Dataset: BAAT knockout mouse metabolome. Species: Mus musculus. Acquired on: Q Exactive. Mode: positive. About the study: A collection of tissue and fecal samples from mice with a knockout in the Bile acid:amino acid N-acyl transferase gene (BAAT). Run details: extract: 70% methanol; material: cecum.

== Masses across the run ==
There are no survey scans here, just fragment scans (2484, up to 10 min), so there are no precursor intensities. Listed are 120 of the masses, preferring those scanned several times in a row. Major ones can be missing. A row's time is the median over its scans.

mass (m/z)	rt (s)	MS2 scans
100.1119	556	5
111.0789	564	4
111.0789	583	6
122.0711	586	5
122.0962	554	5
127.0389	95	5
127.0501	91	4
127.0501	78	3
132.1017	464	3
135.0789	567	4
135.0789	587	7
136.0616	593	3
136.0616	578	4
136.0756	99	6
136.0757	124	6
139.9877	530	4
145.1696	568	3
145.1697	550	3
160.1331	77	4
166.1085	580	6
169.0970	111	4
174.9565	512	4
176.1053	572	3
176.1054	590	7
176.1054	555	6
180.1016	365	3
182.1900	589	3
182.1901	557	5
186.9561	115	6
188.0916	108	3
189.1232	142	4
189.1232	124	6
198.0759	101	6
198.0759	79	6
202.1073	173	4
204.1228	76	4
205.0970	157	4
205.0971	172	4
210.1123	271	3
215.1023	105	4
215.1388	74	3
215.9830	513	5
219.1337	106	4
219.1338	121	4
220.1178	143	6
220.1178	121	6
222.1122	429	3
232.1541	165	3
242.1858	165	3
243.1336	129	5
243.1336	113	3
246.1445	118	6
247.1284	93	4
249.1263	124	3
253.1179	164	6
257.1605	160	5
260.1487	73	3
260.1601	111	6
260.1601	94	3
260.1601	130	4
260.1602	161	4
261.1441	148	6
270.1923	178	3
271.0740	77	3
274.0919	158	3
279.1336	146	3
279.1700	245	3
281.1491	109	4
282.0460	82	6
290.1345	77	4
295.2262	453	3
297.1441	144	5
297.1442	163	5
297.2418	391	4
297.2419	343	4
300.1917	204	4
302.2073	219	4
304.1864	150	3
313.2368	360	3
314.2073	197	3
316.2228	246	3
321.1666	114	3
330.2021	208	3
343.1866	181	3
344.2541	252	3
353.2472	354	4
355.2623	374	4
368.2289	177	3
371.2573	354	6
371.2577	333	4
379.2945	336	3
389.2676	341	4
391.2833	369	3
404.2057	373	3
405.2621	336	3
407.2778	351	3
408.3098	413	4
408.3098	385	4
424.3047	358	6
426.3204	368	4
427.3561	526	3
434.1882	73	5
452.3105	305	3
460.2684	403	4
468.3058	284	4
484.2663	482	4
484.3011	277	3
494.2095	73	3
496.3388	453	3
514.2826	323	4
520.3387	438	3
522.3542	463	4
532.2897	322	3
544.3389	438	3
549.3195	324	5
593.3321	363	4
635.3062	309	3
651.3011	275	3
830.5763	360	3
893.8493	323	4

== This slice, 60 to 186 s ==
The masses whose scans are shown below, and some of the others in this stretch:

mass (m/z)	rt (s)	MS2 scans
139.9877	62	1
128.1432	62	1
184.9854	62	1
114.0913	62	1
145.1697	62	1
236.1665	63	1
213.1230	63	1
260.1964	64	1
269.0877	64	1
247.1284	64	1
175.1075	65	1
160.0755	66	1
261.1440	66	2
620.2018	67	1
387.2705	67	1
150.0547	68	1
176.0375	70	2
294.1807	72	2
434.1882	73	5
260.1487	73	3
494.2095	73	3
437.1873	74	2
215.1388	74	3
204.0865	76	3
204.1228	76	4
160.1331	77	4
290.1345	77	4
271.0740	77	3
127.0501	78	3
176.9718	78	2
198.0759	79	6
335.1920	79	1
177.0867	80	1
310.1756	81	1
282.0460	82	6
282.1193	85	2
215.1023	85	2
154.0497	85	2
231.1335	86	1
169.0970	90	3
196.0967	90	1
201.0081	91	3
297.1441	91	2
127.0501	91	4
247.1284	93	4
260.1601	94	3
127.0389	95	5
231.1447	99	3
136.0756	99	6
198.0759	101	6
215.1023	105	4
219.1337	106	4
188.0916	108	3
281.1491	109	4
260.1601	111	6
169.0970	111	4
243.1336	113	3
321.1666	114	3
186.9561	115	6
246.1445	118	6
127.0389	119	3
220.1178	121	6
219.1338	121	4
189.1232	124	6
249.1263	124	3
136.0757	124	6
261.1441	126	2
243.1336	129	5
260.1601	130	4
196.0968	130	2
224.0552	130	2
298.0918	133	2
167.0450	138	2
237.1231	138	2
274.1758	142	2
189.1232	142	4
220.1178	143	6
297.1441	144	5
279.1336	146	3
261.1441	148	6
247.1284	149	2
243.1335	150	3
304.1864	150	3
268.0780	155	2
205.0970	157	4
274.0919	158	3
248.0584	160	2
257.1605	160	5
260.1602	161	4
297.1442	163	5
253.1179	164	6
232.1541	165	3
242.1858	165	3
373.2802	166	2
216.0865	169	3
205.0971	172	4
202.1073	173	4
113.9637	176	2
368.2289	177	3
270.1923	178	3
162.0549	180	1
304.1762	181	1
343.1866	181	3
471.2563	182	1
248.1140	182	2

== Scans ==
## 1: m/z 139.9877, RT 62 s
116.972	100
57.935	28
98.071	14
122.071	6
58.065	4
Reads as inorganic or metal-containing ion. A better scan would help confirm this.

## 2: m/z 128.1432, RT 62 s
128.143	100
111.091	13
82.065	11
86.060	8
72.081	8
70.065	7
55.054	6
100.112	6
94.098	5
Ion formula C8H18N+; adduct and structure open.

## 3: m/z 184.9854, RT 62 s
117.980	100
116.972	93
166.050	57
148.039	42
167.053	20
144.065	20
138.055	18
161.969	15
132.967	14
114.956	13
Reads as inorganic or metal-containing ion. A better scan would help confirm this.

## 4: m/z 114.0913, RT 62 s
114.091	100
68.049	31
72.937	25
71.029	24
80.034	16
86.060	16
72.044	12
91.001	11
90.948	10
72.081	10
[M+H]+ of C6H11NO; best candidate, uncertain: Caprolactam, OC1=NCCCCC1.

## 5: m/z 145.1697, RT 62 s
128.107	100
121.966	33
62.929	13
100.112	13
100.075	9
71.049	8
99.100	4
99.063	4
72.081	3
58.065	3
Tentative composition C8H21N2+. Much of the strong signal is not assigned to this ion.

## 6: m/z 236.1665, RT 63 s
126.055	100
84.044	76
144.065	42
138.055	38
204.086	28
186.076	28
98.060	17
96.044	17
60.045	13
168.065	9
Fragments with one fitting formula: 60.045 C2H6NO+.

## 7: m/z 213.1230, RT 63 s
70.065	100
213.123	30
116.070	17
[M+H]+ of C10H16N2O3; probably Pro-Pro, O=C(O)C1CCCN1C(=O)C1CCCN1 or a near isomer.
Fragment ions: 213.123 precursor; 116.070 C5H10NO2+; 70.065 C4H8N+

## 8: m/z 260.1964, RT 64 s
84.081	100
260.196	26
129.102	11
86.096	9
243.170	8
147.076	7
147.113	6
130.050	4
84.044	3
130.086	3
Tentatively H-Lys-Leu-OH, CC(C)CC(NC(=O)C(N)CCCCN)C(=O)O or a related isomer (C12H25N3O3, [M+H]+). Class: Carboxylic acids and derivatives.
Fragment ions: 260.196 precursor; 243.170 C12H23N2O3+; 147.113 C6H15N2O2+; 147.076 C5H11N2O3+; 130.050 C5H8NO3+; 129.102 C6H13N2O+; 86.096 C5H12N+; 84.081 C5H10N+

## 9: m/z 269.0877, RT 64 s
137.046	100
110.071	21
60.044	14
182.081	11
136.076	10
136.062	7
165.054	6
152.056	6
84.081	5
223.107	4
Likely Inosine, O=c1nc[nH]c2c1ncn2C1OC(CO)C(O)C1O (C10H12N4O5, [M+H]+). Class: Purine nucleosides.
Chance of each structure for C10H12N4O5 [M+H]+: Inosine, O=c1nc[nH]c2c1ncn2C1OC(CO)C(O)C1O 0.75; Allopurinol riboside, OCC1OC(n2ncc3c(O)ncnc32)C(O)C1O 0.04; other 0.21
Fragment ions: 182.081 C9H12NO3+; 137.046 C5H5N4O+ from *n1cnc2c(=O)nc[nH]c21; 136.076 C8H10NO+; 110.071 C5H8N3+; 84.081 C5H10N+; 60.044 C2H6NO+

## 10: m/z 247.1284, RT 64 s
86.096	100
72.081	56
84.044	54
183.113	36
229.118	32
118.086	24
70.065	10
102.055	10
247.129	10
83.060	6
Tentatively H-glu-val-oh, CC(C)C(NC(=O)C(N)CCC(=O)O)C(=O)O or a related isomer (C10H18N2O5, [M+H]+).
Chance of each structure for C10H18N2O5 [M+H]+: H-glu-val-oh, CC(C)C(NC(=O)C(N)CCC(=O)O)C(=O)O 0.42; gamma-glutamylvaline, CC(C)C(NC(=O)CCC(N)C(=O)O)C(=O)O 0.05; other 0.53
Fragment ions: 247.129 precursor; 229.118 C10H17N2O4+; 183.113 C9H15N2O2+; 118.086 C5H12NO2+; 102.055 C4H8NO2+; 86.096 C5H12N+; 84.044 C4H6NO+; 83.060 C4H7N2+; 72.081 C4H10N+; 70.065 C4H8N+

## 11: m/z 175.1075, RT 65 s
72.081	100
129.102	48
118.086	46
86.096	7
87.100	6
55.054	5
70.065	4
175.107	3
Tentatively Gly-Val, CC(C)C(NC(=O)CN)C(=O)O or a related isomer (C7H14N2O3, [M+H]+).
Fragment ions: 175.107 precursor; 129.102 C6H13N2O+; 118.086 C5H12NO2+; 86.096 C5H12N+; 72.081 C4H10N+; 70.065 C4H8N+; 55.054 C4H7+

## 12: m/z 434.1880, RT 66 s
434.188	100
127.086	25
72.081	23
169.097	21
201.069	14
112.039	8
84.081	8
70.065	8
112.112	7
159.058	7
Ion C17H32N5O4S2+, likely [M+H]+ of C17H31N5O4S2; structure open.
Fragment ions: 434.188 precursor; 169.097 C8H13N2O2+; 159.058 C6H11N2OS+; 127.086 C6H11N2O+; 112.112 C7H14N+; 112.039 C5H6NO2+; 84.081 C5H10N+; 72.081 C4H10N+; 70.065 C4H8N+

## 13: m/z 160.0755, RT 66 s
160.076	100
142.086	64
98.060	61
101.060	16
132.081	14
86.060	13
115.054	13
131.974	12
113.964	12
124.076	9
Ion formula C10H10NO+; adduct and structure open. A better scan would help confirm this.

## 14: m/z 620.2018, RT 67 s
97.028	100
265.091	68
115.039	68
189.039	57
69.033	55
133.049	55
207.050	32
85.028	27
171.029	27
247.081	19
Ion C22H38NO19+, likely [M+NH4]+ of C22H34O19; structure open. Class: Organooxygen compounds.
Chance of each structure for C22H34O19 [M+NH4]+: Ribocitrin, O=C(O)CCC(CC(=O)O)(OC1OC(CO)C(OC2OC(CO)C(O)C2OC2OC(CO)C(O)C2O)C1O)C(=O)O 0.43; O=C(O)CCC(CC(=O)O)(OC1OC(CO)C(OC2OC(CO)C(O)C2O)C1OC1OC(CO)C(O)C1O)C(=O)O 0.11; other 0.46
Fragment ions: 265.091 C10H17O8+; 247.081 C10H15O7+; 207.050 C7H11O7+; 189.039 C7H9O6+; 171.029 C7H7O5+; 133.049 C5H9O4+; 115.039 C5H7O3+; 97.028 C5H5O2+; 85.028 C4H5O2+; 69.033 C4H5O+

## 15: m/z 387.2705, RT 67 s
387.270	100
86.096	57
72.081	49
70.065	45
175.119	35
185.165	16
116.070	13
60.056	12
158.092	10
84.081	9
Tentatively VIR, CCC(C)C(NC(=O)C(N)C(C)C)C(=O)NC(CCCN=C(N)N)C(=O)O or a related isomer (C17H34N6O4, [M+H]+).
Chance of each structure for C17H34N6O4 [M+H]+: VIR, CCC(C)C(NC(=O)C(N)C(C)C)C(=O)NC(CCCN=C(N)N)C(=O)O 0.18; valylleucylarginine, CC(C)CC(NC(=O)C(N)C(C)C)C(=O)NC(CCCN=C(N)N)C(=O)O 0.10; other 0.72
Fragment ions: 387.270 precursor; 185.165 C10H21N2O+; 175.119 C6H15N4O2+; 158.092 C6H12N3O2+; 116.070 C5H10NO2+; 86.096 C5H12N+; 84.081 C5H10N+; 72.081 C4H10N+; 70.065 C4H8N+

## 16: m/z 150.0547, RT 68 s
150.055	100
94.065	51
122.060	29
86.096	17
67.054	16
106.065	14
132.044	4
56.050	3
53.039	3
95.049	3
Likely Pyridoxal, Cc1ncc(CO)c(C=O)c1O (C8H9NO3, [M+H-H2O]+).
Chance of each structure for C8H9NO3 [M+H-H2O]+: Pyridoxal, Cc1ncc(CO)c(C=O)c1O 0.74; other 0.26
Fragment ions: 150.055 precursor; 132.044 C8H6NO+; 122.060 C7H8NO+; 106.065 C7H8N+; 95.049 C6H7O+; 94.065 C6H8N+; 67.054 C5H7+; 53.039 C4H5+

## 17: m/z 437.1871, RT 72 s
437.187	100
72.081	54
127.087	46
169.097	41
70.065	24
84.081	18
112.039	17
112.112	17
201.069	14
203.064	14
Fragments with one fitting formula: 169.097 C8H13N2O2+, 127.087 C6H11N2O+, 112.112 C7H14N+, 112.039 C5H6NO2+, 84.081 C5H10N+, 72.081 C4H10N+, 70.065 C4H8N+. Possible markers: 84.081 (lysine or pipecolate immonium), 70.065 (proline immonium).

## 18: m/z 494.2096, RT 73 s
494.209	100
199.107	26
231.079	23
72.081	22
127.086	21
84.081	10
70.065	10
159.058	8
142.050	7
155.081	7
Tentative formulas, best first: C27H32N3O4S+ 0.42. Fragments with one fitting formula: 155.081 C7H11N2O2+, 142.050 C6H8NO3+, 127.086 C6H11N2O+, 84.081 C5H10N+, 72.081 C4H10N+, 70.065 C4H8N+. Possible markers: 84.081 (lysine or pipecolate immonium), 70.065 (proline immonium).

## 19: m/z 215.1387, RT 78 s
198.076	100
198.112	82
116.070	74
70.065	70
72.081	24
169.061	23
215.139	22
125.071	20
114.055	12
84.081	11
Ion C10H19N2O3+, likely [M+H]+ of C10H18N2O3; structure open.
Chance of each structure for C10H18N2O3 [M+H]+: 1-(5-aminopentanoyl)pyrrolidine-2-carboxylic acid, NCCCCC(=O)N1CCCC1C(=O)O (in silico) 0.19; other 0.81
Fragment ions: 215.139 precursor; 198.112 C10H16NO3+; 125.071 C6H9N2O+; 116.070 C5H10NO2+; 114.055 C5H8NO2+; 84.081 C5H10N+; 72.081 C4H10N+; 70.065 C4H8N+

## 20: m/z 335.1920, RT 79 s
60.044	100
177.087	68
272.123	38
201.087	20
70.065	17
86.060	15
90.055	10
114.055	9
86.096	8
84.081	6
Ion C13H27N4O6+, likely [M+NH4]+ of C13H23N3O6; structure open.
Fragment ions: 272.123 C11H18N3O5+; 201.087 C8H13N2O4+; 177.087 C6H13N2O4+; 114.055 C5H8NO2+; 90.055 C3H8NO2+; 86.096 C5H12N+; 86.060 C4H8NO+; 84.081 C5H10N+; 70.065 C4H8N+; 60.044 C2H6NO+

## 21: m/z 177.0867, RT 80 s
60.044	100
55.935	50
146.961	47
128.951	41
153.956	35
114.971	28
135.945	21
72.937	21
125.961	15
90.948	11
Ion formula C6H13N2O4+; adduct and structure open. May be an in-source fragment. Much of the strong signal is not assigned to this ion.

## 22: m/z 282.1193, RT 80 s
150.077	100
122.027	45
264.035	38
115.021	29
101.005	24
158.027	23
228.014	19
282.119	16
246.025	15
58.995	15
Ion formula C11H16N5O4+; adduct and structure open. A better scan would help confirm this. Much of the strong signal is not assigned to this ion.

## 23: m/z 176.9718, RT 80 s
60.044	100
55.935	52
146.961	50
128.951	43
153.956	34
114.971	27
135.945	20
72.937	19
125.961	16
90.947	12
Reads as inorganic or metal-containing ion.

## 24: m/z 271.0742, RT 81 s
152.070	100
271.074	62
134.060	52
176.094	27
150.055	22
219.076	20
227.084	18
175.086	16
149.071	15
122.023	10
[M+H]+ of C11H14N2O4S; best candidate, uncertain: Cc1ncc(CO)c(C2NC(C(=O)O)CS2)c1O. Class: Carboxylic acids and derivatives.
Chance of each structure for C11H14N2O4S [M+H]+: Cc1ncc(CO)c(C2NC(C(=O)O)CS2)c1O 0.55; Cc1ncc(CO)c(C=NC(CS)C(=O)O)c1O (in silico) 0.07; other 0.38
Fragment ions: 271.074 precursor; 227.084 C10H15N2O2S+; 219.076 C11H11N2O3+; 176.094 C10H12N2O+•; 175.086 C10H11N2O+; 152.070 C8H10NO2+; 150.055 C8H8NO2+; 149.071 C8H9N2O+; 134.060 C8H8NO+; 122.023 C6H4NO2+

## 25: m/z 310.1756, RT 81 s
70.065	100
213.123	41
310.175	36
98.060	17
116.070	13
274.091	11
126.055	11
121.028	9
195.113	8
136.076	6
[M+H]+ of C15H23N3O4; probably Pro-Pro-Pro, O=C(O)C1CCCN1C(=O)C1CCCN1C(=O)C1CCCN1 or a near isomer. Class: Polypeptides.
Fragment ions: 310.175 precursor; 213.123 C10H17N2O3+; 195.113 C10H15N2O2+; 136.076 C8H10NO+; 126.055 C6H8NO2+; 121.028 C7H5O2+; 116.070 C5H10NO2+; 98.060 C5H8NO+; 70.065 C4H8N+

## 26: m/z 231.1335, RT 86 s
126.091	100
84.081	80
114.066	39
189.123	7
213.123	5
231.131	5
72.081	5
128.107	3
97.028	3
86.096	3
Likely N,N'-Diacetyl-lysine, CC(=O)NCCCCC(NC(C)=O)C(=O)O (C10H18N2O4, [M+H]+).
Chance of each structure for C10H18N2O4 [M+H]+: N,N'-Diacetyl-lysine, CC(=O)NCCCCC(NC(C)=O)C(=O)O 0.77; other 0.23
Fragment ions: 231.131 precursor; 213.123 C10H17N2O3+; 189.123 C8H17N2O3+; 126.091 C7H12NO+; 84.081 C5H10N+; 72.081 C4H10N+

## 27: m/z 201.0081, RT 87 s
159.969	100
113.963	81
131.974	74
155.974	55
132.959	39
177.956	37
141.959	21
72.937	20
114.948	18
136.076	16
Reads as inorganic or metal-containing ion.

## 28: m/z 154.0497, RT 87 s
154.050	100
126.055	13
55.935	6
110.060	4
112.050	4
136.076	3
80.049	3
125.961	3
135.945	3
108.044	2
Ion C7H8NO3+, likely [M+H]+ of C7H7NO3; structure open.
Chance of each structure for C7H7NO3 [M+H]+: 5-hydroxy-6-methylpyridine-3-carboxylic acid, Cc1ncc(C(=O)O)cc1O 0.10; other 0.90
Fragment ions: 154.050 precursor; 126.055 C6H8NO2+; 110.060 C6H8NO+; 108.044 C6H6NO+; 80.049 C5H6N+

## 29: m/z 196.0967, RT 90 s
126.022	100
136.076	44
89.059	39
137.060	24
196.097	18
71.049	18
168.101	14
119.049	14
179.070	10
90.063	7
Tentative composition C10H14NO3+.
Fragment ions: 196.097 precursor; 179.070 C10H11O3+; 168.101 C9H14NO2+; 137.060 C8H9O2+; 136.076 C8H10NO+; 119.049 C8H7O+; 89.059 C4H9O2+; 71.049 C4H7O+

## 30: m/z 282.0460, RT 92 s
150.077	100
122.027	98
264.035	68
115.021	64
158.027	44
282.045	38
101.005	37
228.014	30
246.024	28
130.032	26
Tentative composition C9H16NO5S2+.
Fragment ions: 282.045 precursor; 264.035 C9H14NO4S2+; 246.024 C9H12NO3S2+; 228.014 C9H10NO2S2+; 158.027 C6H8NO2S+; 130.032 C5H8NOS+; 122.027 C3H8NO2S+; 115.021 C5H7OS+; 101.005 C4H5OS+

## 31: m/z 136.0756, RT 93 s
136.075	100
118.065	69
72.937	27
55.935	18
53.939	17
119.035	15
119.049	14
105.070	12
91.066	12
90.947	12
Ion formula C8H10NO+; adduct and structure open.

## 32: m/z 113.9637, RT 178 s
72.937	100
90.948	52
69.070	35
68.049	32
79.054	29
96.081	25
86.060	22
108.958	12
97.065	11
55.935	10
Probably not a sample metabolite as such: iron adduct ion, FeC2H4NO+.

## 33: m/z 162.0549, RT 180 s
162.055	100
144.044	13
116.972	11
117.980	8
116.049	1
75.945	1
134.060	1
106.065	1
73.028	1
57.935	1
Ion C9H8NO2+, likely [M+H]+ of C9H7NO2; structure open.

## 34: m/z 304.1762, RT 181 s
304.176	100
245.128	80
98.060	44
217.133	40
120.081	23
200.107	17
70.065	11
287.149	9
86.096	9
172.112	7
[M+H]+ of C15H21N5O2; probably N=C(N)NCCCC1NC(=O)C(Cc2ccccc2)NC1=O or a near isomer. Class: Carboxylic acids and derivatives.
Fragment ions: 304.176 precursor; 245.128 C14H17N2O2+; 217.133 C13H17N2O+; 200.107 C13H14NO+; 172.112 C12H14N+; 120.081 C8H10N+; 98.060 C5H8NO+; 86.096 C5H12N+; 70.065 C4H8N+

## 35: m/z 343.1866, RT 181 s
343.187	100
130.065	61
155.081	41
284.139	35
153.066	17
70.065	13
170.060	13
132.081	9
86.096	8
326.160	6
Tentatively NC(N)=NCCCC1NC(=O)C(Cc2c[nH]c3ccccc23)NC1=O or a related isomer (C17H22N6O2, [M+H]+).
Fragment ions: 343.187 precursor; 326.160 C17H20N5O2+; 284.139 C16H18N3O2+; 170.060 C11H8NO+; 155.081 C7H11N2O2+; 153.066 C7H9N2O2+; 132.081 C9H10N+; 130.065 C9H8N+; 86.096 C5H12N+; 70.065 C4H8N+

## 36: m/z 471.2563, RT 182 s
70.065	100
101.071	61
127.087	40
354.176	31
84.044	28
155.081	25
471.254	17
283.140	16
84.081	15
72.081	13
Ion C20H35N6O7+, likely [M+H]+ of C20H34N6O7; structure open. Class: Polypeptides.
Chance of each structure for C20H34N6O7 [M+H]+: CC(NC(=O)C(CCC(N)=O)NC(=O)C1CCCN1C(=O)CN)C(=O)NC(C(=O)O)C(C)C (in silico) 0.12; other 0.88
Fragment ions: 471.254 precursor; 354.176 C15H24N5O5+; 283.140 C12H19N4O4+; 155.081 C7H11N2O2+; 127.087 C6H11N2O+; 101.071 C4H9N2O+; 84.081 C5H10N+; 84.044 C4H6NO+; 72.081 C4H10N+; 70.065 C4H8N+

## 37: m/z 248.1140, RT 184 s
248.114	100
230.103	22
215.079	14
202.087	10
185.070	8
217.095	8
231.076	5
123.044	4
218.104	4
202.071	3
Ion C11H14N5O2+, likely [M+H]+ of C11H13N5O2; structure open.
Chance of each structure for C11H13N5O2 [M+H]+: CC(CO)c1cn2c3nc[nH]c3c(=O)n(C)c2n1 (in silico) 0.17; other 0.83
Fragment ions: 248.114 precursor; 230.103 C11H12N5O+; 218.104 C10H12N5O+; 217.095 C10H11N5O+•; 215.079 C10H9N5O+•; 202.071 C9H8N5O+; 123.044 C7H7O2+

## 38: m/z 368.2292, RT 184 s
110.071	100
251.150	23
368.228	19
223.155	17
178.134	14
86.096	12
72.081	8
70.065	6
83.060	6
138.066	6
Ion C17H30N5O4+, likely [M+H]+ of C17H29N5O4; structure open.
Chance of each structure for C17H29N5O4 [M+H]+: CC(C)CC(NC(=O)C(NC(=O)C(N)Cc1cnc[nH]1)C(C)C)C(=O)O 0.12; CCC(C)C(NC(=O)C(NC(=O)C(N)Cc1cnc[nH]1)C(C)C)C(=O)O 0.09; other 0.79
Fragment ions: 368.228 precursor; 251.150 C12H19N4O2+; 223.155 C11H19N4O+; 178.134 C10H16N3+; 138.066 C6H8N3O+; 110.071 C5H8N3+; 86.096 C5H12N+; 83.060 C4H7N2+; 72.081 C4H10N+; 70.065 C4H8N+

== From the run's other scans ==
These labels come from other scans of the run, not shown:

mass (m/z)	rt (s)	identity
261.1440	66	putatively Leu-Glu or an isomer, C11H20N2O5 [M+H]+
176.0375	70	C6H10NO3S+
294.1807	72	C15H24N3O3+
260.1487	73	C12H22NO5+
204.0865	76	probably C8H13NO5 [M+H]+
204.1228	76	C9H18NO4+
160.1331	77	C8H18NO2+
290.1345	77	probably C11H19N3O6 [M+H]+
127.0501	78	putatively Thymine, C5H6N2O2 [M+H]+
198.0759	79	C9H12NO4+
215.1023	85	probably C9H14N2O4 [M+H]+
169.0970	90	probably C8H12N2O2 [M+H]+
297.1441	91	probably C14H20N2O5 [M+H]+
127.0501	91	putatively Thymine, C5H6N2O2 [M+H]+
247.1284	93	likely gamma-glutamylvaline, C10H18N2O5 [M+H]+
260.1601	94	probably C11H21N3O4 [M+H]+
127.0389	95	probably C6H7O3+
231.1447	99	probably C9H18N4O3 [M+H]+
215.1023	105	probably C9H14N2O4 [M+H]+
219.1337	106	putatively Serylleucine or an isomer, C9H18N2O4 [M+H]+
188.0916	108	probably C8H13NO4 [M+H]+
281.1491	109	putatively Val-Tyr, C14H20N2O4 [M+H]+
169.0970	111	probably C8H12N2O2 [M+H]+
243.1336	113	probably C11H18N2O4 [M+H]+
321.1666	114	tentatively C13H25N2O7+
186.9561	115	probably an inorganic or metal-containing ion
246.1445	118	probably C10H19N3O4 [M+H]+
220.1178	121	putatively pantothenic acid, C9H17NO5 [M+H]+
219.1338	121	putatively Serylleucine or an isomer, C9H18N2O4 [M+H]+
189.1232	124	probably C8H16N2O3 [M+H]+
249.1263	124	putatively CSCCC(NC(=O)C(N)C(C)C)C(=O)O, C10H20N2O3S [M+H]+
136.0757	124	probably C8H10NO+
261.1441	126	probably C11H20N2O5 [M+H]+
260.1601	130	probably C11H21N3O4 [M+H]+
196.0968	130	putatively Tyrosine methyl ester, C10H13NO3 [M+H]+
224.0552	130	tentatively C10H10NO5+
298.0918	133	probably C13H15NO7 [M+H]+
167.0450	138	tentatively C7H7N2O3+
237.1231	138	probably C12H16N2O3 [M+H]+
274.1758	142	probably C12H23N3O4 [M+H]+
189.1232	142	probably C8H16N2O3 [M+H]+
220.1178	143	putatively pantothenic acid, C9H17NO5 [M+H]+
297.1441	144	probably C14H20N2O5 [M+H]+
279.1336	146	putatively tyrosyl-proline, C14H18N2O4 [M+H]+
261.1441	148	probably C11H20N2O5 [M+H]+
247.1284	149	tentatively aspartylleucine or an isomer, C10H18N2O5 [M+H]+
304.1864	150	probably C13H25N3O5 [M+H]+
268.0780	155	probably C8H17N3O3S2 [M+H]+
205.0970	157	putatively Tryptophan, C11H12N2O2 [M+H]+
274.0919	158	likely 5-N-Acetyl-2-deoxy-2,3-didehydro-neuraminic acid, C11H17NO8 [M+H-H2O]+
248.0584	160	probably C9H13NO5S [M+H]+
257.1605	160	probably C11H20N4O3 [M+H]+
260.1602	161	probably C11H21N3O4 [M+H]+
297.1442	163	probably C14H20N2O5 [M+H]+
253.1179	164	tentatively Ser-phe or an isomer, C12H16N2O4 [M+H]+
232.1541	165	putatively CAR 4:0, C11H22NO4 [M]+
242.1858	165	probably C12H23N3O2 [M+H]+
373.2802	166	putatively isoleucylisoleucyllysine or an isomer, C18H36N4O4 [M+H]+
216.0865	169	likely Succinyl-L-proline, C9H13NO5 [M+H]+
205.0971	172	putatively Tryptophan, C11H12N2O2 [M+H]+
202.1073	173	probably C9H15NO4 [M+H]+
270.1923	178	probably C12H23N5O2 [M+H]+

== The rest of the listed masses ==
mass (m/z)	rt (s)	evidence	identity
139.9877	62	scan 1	probably an inorganic or metal-containing ion
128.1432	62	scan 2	probably C8H18N+
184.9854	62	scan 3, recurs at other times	probably an inorganic or metal-containing ion (perhaps background, or a peak's tail)
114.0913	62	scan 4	tentatively Caprolactam, C6H11NO [M+H]+, usually a lab contaminant
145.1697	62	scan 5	tentatively C8H21N2+ (the spectrum may be mixed)
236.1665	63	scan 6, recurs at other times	unlabelled (perhaps background, or a peak's tail)
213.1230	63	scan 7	likely Pro-Pro or an isomer, C10H16N2O3 [M+H]+
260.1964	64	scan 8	tentatively H-Lys-Leu-OH or an isomer, C12H25N3O3 [M+H]+
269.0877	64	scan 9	likely Inosine, C10H12N4O5 [M+H]+
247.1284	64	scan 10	tentatively H-glu-val-oh or an isomer, C10H18N2O5 [M+H]+
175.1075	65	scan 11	tentatively Gly-Val or an isomer, C7H14N2O3 [M+H]+
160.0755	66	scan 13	probably C10H10NO+
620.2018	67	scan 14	probably C22H34O19 [M+NH4]+
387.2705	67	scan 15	tentatively VIR or an isomer, C17H34N6O4 [M+H]+
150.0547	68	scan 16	likely Pyridoxal, C8H9NO3 [M+H-H2O]+
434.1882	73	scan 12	probably C17H31N5O4S2 [M+H]+
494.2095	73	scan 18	unlabelled
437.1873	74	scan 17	unlabelled
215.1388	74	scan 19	probably C10H18N2O3 [M+H]+
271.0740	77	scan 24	tentatively Cc1ncc(CO)c(C2NC(C(=O)O)CS2)c1O, C11H14N2O4S [M+H]+
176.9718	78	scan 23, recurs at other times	probably an inorganic or metal-containing ion (perhaps background, or a peak's tail)
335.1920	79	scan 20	probably C13H23N3O6 [M+NH4]+
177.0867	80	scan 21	probably C6H13N2O4+ (the spectrum may be mixed)
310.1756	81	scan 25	likely Pro-Pro-Pro or an isomer, C15H23N3O4 [M+H]+
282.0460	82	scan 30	tentatively C9H16NO5S2+
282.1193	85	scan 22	probably C11H16N5O4+ (the spectrum may be mixed)
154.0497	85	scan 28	probably C7H7NO3 [M+H]+
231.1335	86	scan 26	likely N,N'-Diacetyl-lysine, C10H18N2O4 [M+H]+
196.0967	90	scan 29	tentatively C10H14NO3+
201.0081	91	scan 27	probably an inorganic or metal-containing ion
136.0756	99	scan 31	probably C8H10NO+
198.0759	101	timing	probably [M+H-NH3]+ of the molecule that gives 215.1023 (C9H14N2O4)
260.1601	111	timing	probably [M+NH4]+ of the molecule that gives 243.1336 (C11H18N2O4)
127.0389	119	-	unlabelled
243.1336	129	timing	probably [M+H-NH3]+ of the molecule that gives 260.1601 (C11H21N3O4)
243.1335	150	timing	probably [M+H-H2O]+ of the molecule that gives 261.1441 (C11H20N2O5)
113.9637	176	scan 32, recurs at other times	probably an iron adduct ion (perhaps background, or a peak's tail)
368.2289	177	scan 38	probably C17H29N5O4 [M+H]+
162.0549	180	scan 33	probably C9H7NO2 [M+H]+
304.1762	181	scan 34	likely N=C(N)NCCCC1NC(=O)C(Cc2ccccc2)NC1=O or an isomer, C15H21N5O2 [M+H]+
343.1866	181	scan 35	tentatively NC(N)=NCCCC1NC(=O)C(Cc2c[nH]c3ccccc23)NC1=O or an isomer, C17H22N6O2 [M+H]+
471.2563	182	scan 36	probably C20H34N6O7 [M+H]+
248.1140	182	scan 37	probably C11H13N5O2 [M+H]+

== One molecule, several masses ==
- At 105 s, 2 masses probably come from one molecule, C9H14N2O4: 215.1023 [M+H]+ and 198.0759 [M+H-NH3]+.
- At 113 s, 2 masses probably come from one molecule, C11H18N2O4: 243.1336 [M+H]+ and 260.1601 [M+NH4]+.
- At 130 s, 2 masses probably come from one molecule, C11H21N3O4: 260.1601 [M+H]+ and 243.1336 [M+H-NH3]+.
- At 148 s, 2 masses probably come from one molecule, C11H20N2O5: 261.1441 [M+H]+ and 243.1335 [M+H-H2O]+.